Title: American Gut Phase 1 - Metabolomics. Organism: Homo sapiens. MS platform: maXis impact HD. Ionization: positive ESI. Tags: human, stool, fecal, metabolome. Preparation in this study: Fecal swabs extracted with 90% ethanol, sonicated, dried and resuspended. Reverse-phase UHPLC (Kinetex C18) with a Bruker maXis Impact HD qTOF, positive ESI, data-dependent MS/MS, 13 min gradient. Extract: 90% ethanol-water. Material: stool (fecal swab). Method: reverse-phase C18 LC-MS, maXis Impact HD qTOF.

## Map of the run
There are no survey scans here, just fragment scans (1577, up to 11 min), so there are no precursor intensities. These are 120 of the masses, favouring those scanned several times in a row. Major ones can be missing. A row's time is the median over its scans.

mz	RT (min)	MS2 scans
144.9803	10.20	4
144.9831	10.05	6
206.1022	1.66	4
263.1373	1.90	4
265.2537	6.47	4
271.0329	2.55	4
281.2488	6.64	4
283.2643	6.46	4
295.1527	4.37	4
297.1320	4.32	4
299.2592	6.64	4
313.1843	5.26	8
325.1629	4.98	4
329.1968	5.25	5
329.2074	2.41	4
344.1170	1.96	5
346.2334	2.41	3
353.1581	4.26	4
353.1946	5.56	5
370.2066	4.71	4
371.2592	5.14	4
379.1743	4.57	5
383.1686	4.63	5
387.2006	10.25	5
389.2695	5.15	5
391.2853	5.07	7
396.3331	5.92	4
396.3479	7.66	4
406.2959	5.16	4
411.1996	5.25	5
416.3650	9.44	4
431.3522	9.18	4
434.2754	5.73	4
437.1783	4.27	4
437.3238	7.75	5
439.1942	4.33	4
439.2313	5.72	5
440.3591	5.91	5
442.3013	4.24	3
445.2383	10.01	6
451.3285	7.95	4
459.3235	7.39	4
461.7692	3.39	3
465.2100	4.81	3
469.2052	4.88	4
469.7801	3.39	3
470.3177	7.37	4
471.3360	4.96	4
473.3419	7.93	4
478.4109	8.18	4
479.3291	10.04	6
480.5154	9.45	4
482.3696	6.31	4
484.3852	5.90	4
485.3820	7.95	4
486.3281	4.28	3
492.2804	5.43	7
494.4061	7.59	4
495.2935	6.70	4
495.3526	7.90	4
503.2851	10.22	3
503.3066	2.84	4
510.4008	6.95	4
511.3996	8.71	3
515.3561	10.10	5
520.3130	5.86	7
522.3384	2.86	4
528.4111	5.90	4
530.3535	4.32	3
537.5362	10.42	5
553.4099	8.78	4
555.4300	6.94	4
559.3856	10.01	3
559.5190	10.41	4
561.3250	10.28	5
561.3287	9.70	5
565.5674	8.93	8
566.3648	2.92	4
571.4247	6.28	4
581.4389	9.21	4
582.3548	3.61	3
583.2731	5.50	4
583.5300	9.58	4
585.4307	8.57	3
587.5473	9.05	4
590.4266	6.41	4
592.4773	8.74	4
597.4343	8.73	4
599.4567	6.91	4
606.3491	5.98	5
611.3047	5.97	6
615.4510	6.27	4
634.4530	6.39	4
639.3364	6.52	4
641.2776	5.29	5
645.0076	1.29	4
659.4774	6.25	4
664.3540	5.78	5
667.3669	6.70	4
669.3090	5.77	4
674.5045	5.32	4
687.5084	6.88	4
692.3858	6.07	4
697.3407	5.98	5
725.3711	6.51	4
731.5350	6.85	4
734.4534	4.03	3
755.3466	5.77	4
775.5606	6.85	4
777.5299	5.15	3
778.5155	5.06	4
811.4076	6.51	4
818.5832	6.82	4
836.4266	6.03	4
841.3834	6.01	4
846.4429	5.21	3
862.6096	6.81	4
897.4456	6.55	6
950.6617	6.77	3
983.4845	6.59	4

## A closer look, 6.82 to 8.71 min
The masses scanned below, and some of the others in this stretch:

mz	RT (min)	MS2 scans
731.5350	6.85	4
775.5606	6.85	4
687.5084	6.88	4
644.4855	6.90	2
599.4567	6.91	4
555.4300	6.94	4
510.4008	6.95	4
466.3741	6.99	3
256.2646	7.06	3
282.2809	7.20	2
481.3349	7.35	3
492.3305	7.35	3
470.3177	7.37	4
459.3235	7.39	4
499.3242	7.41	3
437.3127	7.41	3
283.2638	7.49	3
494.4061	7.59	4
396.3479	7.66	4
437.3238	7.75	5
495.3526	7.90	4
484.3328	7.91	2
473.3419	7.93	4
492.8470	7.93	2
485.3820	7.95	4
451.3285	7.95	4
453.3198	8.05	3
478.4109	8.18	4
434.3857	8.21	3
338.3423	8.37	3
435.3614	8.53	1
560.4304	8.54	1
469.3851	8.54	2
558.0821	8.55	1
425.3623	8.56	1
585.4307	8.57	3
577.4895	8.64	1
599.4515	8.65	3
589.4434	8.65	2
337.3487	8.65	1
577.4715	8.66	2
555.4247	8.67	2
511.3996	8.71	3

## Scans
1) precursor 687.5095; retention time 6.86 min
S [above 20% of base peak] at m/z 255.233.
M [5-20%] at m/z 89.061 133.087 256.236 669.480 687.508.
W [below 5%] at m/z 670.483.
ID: Ion formula probably C35H73O12+. What was isolated is the M+2 isotope of that ion.

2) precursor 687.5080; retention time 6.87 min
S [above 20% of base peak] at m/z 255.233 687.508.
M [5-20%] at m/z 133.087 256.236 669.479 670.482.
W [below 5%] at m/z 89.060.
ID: Ion formula probably C35H73O12+. What was isolated is the M+2 isotope of that ion.

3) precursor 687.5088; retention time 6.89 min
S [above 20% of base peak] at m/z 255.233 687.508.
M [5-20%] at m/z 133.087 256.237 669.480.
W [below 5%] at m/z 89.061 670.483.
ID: Ion formula probably C35H73O12+. What was isolated is the M+2 isotope of that ion.

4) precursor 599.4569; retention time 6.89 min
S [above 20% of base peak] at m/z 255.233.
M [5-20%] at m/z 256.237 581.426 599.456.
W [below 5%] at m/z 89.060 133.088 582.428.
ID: Ion formula probably C31H65O10+. What was isolated is the M+2 isotope of that ion.

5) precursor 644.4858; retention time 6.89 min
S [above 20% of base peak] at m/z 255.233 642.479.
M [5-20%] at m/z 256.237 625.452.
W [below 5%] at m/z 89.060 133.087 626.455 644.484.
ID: Ion formula probably C34H71KNO7+. This ion alone may not settle the call.

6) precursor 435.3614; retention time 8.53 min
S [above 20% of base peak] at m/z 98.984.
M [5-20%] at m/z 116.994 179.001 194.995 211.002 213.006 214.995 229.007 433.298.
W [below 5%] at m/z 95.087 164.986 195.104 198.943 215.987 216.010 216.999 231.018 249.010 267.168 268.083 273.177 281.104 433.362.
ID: [M+H]+ of C24H51O4P; best candidate, uncertain: Tris(2-ethylhexyl)phosphate, CCCCC(CC)COP(=O)(OCC(CC)CCCC)OCC(CC)CCCC. (p = 0.63). Likely class: Organic phosphoric acids and derivatives.
Candidates for C24H51O4P [M+H]+, with the chance of each: 63% Tris(2-ethylhexyl)phosphate, CCCCC(CC)COP(=O)(OCC(CC)CCCC)OCC(CC)CCCC; 8% dodecyl dihexyl phosphate, CCCCCCCCCCCCOP(=O)(OCCCCCC)OCCCCCC; 6% trioctyl phosphate, CCCCCCCCOP(=O)(OCCCCCCCC)OCCCCCCCC; 3% didodecyl hydrogen phosphate, CCCCCCCCCCCCOP(=O)(O)OCCCCCCCCCCCC; 20% not listed

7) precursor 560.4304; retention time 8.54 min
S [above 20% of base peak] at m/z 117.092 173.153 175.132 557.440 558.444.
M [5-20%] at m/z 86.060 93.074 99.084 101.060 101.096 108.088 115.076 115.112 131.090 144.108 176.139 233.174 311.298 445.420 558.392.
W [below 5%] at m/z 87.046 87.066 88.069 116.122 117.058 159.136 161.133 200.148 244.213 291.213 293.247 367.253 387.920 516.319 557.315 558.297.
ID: Fragments with one fitting formula: 117.092 C6H13O2+, 115.112 C7H15O+, 115.076 C6H11O2+, 101.060 C5H9O2+, 86.060 C4H8NO+. Formula: undetermined. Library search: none.

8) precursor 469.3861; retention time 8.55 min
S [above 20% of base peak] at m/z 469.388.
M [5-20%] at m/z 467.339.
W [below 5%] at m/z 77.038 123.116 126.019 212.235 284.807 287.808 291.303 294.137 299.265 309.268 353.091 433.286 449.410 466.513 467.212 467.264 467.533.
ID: Ion formula probably C26H54NaO5+. This ion alone may not settle the call.

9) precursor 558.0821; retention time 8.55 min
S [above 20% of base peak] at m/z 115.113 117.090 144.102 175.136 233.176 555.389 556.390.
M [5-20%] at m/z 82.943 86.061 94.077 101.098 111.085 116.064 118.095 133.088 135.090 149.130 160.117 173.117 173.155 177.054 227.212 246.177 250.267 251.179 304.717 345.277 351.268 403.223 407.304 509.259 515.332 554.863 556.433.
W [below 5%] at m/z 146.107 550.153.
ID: Fragments with one fitting formula: 173.117 C9H17O3+, 144.102 C7H14NO2+, 86.061 C4H8NO+. Formula: undetermined. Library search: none.

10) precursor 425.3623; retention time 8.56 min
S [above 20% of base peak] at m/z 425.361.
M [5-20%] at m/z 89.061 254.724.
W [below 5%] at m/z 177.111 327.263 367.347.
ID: Ion formula probably C26H49O4+. This scan alone may not settle the call.

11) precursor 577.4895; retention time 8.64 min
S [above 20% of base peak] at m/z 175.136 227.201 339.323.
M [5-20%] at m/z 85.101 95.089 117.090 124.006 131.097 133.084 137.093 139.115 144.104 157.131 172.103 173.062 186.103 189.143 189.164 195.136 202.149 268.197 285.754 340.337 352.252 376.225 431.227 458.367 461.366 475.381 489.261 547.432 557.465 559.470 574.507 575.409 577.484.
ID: Fragments with one fitting formula: 85.101 C6H13+. Formula: undetermined. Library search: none.

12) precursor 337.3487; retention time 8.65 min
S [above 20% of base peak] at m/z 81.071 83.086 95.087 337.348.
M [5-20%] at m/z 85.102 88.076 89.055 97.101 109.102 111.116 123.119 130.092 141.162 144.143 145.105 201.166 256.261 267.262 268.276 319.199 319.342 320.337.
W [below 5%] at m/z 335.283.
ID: Ion formula probably C23H45O+. This scan alone may not settle the call.

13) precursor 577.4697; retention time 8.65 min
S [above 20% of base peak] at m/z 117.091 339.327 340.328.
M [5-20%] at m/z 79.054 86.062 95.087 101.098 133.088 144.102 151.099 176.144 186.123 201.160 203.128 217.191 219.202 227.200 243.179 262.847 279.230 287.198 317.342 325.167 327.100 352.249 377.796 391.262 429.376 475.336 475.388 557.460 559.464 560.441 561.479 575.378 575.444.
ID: Ion formula probably C32H65O8+. This scan alone may not settle the call. (p = 0.78)

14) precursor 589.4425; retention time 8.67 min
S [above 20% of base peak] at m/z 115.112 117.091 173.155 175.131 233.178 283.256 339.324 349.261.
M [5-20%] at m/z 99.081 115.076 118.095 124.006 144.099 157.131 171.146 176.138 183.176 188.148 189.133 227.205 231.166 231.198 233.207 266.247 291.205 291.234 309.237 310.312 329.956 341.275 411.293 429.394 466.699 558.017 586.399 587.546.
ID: Ion formula probably C36H61O6+. This scan alone may not settle the call.

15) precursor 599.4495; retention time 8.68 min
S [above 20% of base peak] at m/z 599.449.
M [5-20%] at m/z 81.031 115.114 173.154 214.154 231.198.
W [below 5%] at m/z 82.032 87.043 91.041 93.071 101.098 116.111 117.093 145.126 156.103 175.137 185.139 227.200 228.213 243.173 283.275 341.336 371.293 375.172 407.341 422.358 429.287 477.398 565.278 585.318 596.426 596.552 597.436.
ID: Ion formula probably C32H64NaO8+. This ion alone may not settle the call.

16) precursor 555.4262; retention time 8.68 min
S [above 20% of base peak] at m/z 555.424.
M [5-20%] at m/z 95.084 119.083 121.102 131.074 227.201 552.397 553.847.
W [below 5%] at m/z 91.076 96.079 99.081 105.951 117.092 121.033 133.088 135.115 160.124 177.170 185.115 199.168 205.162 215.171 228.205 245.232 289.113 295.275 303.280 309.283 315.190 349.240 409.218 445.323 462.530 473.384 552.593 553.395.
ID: Ion formula probably C30H60NaO7+. This scan alone may not settle the call.

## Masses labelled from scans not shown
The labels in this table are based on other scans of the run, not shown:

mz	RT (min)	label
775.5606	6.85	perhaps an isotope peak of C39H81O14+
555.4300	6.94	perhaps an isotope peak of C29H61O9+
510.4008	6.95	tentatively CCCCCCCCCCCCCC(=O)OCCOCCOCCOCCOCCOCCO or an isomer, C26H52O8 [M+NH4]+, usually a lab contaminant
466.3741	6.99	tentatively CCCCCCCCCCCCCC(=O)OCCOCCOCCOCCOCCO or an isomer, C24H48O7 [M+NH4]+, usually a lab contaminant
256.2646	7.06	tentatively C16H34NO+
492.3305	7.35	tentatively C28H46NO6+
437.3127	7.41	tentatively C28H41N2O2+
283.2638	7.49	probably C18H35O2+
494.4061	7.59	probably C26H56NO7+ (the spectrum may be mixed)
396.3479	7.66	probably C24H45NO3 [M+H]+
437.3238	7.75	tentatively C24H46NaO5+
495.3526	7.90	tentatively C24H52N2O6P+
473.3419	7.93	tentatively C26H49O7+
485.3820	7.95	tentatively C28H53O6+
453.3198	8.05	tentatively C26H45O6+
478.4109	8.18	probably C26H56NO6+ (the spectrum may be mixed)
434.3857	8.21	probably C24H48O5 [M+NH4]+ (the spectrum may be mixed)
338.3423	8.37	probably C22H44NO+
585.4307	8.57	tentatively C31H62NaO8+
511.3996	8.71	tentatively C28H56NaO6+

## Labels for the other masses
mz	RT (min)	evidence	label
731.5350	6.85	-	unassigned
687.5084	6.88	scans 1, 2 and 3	perhaps an isotope peak of C35H73O12+
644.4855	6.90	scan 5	tentatively C34H71KNO7+
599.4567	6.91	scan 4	perhaps an isotope peak of C31H65O10+
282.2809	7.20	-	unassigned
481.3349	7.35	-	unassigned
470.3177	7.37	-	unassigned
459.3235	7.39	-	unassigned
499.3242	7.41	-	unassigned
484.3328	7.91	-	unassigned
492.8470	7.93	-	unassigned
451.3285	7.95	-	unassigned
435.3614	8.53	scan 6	tentatively Tris(2-ethylhexyl)phosphate, C24H51O4P [M+H]+, usually a lab contaminant
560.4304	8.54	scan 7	unassigned
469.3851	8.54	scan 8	tentatively C26H54NaO5+
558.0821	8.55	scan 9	unassigned
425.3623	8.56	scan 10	tentatively C26H49O4+
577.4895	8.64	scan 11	unassigned
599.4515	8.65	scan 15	tentatively C32H64NaO8+
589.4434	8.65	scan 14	tentatively C36H61O6+
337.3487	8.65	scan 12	tentatively C23H45O+
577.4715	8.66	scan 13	tentatively C32H65O8+
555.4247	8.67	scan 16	tentatively C30H60NaO7+